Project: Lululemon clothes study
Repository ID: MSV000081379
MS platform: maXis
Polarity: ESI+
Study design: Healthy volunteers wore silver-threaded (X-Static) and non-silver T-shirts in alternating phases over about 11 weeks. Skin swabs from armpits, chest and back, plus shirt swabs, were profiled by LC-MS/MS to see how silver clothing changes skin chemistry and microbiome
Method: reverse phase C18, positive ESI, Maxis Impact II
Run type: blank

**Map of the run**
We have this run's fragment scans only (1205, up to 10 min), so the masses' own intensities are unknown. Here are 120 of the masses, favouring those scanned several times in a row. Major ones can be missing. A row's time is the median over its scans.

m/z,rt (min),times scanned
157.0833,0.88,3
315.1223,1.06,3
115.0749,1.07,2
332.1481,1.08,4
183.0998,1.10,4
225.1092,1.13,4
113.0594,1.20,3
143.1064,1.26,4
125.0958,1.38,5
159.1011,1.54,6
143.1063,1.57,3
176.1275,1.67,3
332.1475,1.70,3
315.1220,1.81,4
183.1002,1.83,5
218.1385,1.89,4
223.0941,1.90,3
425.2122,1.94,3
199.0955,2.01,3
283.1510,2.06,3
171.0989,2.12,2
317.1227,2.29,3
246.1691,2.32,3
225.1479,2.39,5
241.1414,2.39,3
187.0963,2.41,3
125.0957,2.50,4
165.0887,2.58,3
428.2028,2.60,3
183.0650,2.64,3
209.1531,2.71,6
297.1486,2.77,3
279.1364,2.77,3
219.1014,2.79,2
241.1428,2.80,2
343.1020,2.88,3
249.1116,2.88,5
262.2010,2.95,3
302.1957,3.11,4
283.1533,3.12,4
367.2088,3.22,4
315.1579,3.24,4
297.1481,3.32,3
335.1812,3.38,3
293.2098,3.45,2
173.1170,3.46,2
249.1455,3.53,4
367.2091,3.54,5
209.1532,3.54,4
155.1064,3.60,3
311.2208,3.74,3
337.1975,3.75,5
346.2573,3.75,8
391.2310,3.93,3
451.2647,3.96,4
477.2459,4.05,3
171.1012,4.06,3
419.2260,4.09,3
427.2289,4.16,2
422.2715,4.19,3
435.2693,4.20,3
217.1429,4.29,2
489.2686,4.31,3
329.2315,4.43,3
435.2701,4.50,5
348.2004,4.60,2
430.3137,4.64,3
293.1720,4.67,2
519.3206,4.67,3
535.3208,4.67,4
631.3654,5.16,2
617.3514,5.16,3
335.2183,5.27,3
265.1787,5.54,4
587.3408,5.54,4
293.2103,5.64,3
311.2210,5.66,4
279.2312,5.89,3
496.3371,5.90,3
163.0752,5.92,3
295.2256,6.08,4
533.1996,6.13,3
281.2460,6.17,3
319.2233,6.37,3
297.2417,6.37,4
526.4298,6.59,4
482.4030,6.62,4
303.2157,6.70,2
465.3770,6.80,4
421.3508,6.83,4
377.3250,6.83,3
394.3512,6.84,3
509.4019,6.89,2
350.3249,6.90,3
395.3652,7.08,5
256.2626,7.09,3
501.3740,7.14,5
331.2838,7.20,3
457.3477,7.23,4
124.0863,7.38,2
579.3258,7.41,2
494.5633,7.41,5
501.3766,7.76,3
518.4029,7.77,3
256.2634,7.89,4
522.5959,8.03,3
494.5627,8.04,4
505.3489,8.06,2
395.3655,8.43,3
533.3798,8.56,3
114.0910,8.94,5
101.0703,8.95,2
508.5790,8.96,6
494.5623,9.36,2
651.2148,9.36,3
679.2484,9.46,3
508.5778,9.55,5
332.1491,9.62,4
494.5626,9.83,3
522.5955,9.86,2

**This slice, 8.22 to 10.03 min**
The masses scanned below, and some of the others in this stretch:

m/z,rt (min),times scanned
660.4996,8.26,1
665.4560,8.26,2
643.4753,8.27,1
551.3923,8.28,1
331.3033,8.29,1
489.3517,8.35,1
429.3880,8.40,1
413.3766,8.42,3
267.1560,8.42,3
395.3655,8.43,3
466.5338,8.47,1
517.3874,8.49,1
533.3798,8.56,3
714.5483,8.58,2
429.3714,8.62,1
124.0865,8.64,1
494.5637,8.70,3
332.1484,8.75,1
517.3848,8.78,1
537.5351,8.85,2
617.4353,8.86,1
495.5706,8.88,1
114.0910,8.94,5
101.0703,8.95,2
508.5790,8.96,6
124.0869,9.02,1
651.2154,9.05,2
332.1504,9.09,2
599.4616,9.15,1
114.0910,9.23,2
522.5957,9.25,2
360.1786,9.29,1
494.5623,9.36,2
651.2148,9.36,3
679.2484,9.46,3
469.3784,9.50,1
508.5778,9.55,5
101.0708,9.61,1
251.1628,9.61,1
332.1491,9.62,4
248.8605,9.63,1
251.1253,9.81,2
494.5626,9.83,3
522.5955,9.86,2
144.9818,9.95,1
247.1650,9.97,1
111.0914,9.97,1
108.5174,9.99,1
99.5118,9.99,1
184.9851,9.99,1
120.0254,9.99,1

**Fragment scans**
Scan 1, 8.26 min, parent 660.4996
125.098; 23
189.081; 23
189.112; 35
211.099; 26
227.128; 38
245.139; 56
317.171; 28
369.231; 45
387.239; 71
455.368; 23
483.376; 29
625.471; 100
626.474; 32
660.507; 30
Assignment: Fragments with one fitting formula: 125.098 C8H13O+.

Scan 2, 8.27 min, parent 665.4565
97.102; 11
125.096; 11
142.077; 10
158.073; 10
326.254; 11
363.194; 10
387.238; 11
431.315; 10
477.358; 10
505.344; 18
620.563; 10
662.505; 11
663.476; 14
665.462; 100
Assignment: Composition C36H66NaO9+; not identified further. This ion alone may not settle the call. Confidence 0.96.
Peak assignments: 97.102 C7H13+; 125.096 C8H13O+; 431.315 C25H44NaO4+; 665.462 C36H66NaO9+ precursor

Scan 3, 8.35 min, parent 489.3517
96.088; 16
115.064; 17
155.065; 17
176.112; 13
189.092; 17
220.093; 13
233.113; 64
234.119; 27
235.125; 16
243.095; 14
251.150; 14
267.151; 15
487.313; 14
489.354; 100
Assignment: Candidate ion formulas, none certain: C25H49N2O7+, score 0.08.

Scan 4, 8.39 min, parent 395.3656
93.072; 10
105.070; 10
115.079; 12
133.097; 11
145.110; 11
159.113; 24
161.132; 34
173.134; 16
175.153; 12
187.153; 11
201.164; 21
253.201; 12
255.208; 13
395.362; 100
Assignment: Ion formula probably C29H47+.

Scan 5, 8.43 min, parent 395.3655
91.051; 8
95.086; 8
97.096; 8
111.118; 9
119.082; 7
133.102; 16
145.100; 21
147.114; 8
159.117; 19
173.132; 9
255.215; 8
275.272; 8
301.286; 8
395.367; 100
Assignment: Ion formula probably C29H47+. Confidence 0.64.
Ranked candidates: Ikshusterol, CCC(CCC(C)C1CCC2C3C(O)C=C4CC(O)CCC4(C)C3CCC12C)C(C)C as [M+H-2H2O]+, p=20%; CC=C(CCC(C)C1CCC2C3CC=C4C=CCCC4(C)C3CCC12C)C(C)C as [M+H]+, p=9%; CCC(C=CC(C)C1CCC2C3CC=C4C=CCCC4(C)C3CCC12C)C(C)C as [M+H]+, p=8%; CCC(CCC(C)C1CCC2C3C=CC4=CC=CCC4(C)C3CCC12C)C(C)C as [M+H]+, p=3%; something else, p=60%
Peak assignments: 95.086 C7H11+; 111.118 C8H15+; 133.102 C10H13+; 145.100 C11H13+; 159.117 C12H15+; 173.132 C13H17+; 275.272 C20H35+; 301.286 C22H37+ (C7H10 lost); 395.367 C29H47+ precursor

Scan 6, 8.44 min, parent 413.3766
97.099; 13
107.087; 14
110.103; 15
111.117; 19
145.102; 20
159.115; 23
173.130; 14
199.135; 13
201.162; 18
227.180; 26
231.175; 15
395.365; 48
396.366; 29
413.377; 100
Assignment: Composition C29H49O+; not identified further.

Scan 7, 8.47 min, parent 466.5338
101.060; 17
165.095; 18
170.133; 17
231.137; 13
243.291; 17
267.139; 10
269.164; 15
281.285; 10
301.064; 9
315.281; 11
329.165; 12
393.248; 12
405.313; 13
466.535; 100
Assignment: Ion formula probably C32H68N+. A better scan would help confirm this. Some main peaks are unassigned, so the spectrum may be mixed.

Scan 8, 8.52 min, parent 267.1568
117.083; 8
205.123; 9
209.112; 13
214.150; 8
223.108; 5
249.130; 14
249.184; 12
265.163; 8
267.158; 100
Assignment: Ion formula probably C15H23O4+. A better scan would help confirm this.

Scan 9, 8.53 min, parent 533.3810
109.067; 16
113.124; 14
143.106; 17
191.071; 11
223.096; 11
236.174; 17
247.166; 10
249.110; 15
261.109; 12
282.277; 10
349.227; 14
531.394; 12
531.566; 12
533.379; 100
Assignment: Fragments with one fitting formula: 109.067 C7H9O+.

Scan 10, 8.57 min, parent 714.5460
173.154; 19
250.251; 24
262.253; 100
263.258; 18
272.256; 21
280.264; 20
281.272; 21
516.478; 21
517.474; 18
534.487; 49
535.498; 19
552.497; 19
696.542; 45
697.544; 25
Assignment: Likely the lipid HexCer 34:2;O3 (C40H75NO9, [M+H]+). Confidence 0.74.
Peak assignments: 173.154 C10H21O2+; 250.251 C17H32N+; 262.253 C18H32N+; 272.256 C16H34NO2+; 280.264 C18H34NO+; 516.478 C34H62NO2+; 517.474 C38H61+; 534.487 C34H64NO3+; 552.497 C34H66NO4+; 696.542 C40H74NO8+ (H2O lost)

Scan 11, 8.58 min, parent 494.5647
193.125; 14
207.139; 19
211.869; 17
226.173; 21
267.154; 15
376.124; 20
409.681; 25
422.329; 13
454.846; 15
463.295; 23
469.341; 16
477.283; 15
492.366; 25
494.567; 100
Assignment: Ion formula probably C34H72N+. A better scan would help confirm this. Some main peaks are unassigned, so the spectrum may be mixed.

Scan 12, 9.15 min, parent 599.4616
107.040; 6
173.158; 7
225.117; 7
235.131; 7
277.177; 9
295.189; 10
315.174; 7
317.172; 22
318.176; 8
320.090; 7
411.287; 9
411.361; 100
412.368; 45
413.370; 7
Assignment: Ion formula probably C38H63O5+. A better scan would help confirm this. Confidence 0.72.
Ranked candidates for C38H62O5 [M+H]+: CCC(CCC(C)C1CCC2C3C(=O)C=C4CC(OC(=O)CCCCCCCC(=O)O)CCC4(C)C3CCC12C)C(C)C (in silico), p=10%; something else, p=90%
Peak assignments: 235.131 C14H19O3+; 277.177 C17H25O3+; 295.189 C17H27O4+; 315.174 C23H23O+; 317.172 C19H25O4+; 411.287 C27H39O3+; 411.361 C29H47O+

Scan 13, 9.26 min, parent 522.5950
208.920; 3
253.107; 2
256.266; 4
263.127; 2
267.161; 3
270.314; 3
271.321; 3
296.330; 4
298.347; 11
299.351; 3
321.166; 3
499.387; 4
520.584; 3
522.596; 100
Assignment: Ion formula probably C36H76N+.

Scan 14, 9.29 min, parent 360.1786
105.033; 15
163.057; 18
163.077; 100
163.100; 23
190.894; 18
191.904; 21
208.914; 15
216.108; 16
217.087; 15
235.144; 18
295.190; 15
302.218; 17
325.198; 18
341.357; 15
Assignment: Ion formula probably C20H26NO5+. A better scan would help confirm this. Some main peaks are unassigned, so the spectrum may be mixed.

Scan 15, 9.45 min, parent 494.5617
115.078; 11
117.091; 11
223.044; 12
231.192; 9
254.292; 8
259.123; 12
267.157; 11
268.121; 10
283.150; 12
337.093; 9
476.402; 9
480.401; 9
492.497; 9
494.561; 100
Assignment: Ion formula probably C34H72N+. A better scan would help confirm this.

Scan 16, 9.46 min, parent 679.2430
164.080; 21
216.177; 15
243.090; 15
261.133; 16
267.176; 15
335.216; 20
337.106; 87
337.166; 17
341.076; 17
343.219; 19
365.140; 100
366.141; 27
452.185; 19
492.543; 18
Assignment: Ion formula probably C35H35N8O5S+. Confidence 0.57.
Ranked candidates for C35H34N8O5S [M+H]+: [C-]#[N+]C(=Cc1cc2c(s1)-c1ccc(N(C)CCOC(=O)NCc3ccc(COc4nc(N)nc5nc[nH]c45)cc3)cc1C2(C)C)C(=O)OC, p=20%; COC(=O)C(C#N)=Cc1cc2c(s1)-c1ccc(N(C)CCOC(=O)NCc3ccc(COc4nc(N)nc5nc[nH]c45)cc3)cc1C2(C)C, p=4%; something else, p=76%

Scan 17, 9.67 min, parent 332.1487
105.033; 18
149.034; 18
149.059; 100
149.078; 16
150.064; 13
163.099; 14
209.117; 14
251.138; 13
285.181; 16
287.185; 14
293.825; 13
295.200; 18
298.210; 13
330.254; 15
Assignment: Ion formula probably C18H22NO5+.

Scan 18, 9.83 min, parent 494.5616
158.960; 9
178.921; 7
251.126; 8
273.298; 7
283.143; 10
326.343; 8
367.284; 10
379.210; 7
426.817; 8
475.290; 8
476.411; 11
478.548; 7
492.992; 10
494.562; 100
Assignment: Ion formula probably C34H72N+. A better scan would help confirm this.

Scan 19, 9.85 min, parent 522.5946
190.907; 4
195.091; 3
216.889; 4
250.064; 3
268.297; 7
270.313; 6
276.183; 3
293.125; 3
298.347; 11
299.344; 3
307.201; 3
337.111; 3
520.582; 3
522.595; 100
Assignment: Ion formula probably C36H76N+.

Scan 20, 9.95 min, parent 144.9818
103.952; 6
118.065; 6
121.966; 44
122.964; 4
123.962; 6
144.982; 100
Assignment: Reads as inorganic or metal-containing ion. Confidence 0.80.

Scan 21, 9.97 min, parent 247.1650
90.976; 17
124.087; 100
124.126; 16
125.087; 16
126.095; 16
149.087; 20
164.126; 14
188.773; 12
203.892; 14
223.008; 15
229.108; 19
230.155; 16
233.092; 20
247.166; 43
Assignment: Ion formula probably C12H19N6+. A better scan would help confirm this. Some main peaks are unassigned, so the spectrum may be mixed.

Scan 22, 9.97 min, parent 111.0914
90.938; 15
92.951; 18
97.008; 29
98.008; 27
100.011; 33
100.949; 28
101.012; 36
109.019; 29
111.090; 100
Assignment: Ion formula probably C6H11N2+. A better scan would help confirm this.

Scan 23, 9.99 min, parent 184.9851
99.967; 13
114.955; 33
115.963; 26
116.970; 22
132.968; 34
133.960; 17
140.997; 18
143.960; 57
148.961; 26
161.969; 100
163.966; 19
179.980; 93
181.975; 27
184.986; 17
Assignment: Reads as inorganic or metal-containing ion. A better scan would help confirm this. Confidence 0.78.

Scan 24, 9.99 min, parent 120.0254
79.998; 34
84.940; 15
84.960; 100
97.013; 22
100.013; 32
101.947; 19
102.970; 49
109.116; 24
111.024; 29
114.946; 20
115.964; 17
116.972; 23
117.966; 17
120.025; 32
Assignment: Reads as inorganic or metal-containing ion. A better scan would help confirm this. Confidence 0.73.

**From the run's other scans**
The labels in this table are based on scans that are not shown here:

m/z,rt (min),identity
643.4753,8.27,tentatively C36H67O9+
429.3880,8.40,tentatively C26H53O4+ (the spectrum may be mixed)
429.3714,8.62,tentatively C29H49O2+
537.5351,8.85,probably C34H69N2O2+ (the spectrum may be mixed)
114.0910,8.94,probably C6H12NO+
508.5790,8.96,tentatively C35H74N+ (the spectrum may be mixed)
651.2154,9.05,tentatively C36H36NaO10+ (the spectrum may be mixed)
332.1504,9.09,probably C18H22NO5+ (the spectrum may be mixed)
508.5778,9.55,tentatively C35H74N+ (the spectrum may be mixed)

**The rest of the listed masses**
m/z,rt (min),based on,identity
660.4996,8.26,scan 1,unlabelled
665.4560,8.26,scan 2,probably C36H66NaO9+
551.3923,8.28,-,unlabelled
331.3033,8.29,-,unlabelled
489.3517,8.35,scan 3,unlabelled
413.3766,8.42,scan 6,probably C29H49O+
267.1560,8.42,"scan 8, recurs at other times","tentatively C15H23O4+ (perhaps background, or a peak's tail)"
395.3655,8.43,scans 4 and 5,tentatively C29H47+
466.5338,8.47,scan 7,tentatively C32H68N+ (the spectrum may be mixed)
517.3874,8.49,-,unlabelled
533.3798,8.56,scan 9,unlabelled
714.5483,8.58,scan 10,"likely HexCer 34:2;O3, C40H75NO9 [M+H]+"
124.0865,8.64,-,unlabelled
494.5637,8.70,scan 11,tentatively C34H72N+ (the spectrum may be mixed)
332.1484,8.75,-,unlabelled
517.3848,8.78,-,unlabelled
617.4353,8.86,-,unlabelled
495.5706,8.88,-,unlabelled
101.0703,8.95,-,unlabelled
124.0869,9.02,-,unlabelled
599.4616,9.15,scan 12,tentatively C38H63O5+
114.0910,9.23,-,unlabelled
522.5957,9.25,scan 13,tentatively C36H76N+
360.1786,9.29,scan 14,tentatively C20H26NO5+ (the spectrum may be mixed)
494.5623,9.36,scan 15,tentatively C34H72N+
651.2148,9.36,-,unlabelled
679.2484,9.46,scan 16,tentatively C35H35N8O5S+
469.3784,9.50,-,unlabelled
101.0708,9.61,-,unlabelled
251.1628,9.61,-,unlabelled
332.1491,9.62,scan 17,tentatively C18H22NO5+
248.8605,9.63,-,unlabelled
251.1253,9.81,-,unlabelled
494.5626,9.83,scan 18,tentatively C34H72N+
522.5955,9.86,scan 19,tentatively C36H76N+
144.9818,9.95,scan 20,probably an inorganic or metal-containing ion
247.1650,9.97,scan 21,tentatively C12H19N6+ (the spectrum may be mixed)
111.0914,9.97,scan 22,tentatively C6H11N2+
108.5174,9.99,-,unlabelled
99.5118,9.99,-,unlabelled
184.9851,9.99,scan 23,probably an inorganic or metal-containing ion
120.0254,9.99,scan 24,probably an inorganic or metal-containing ion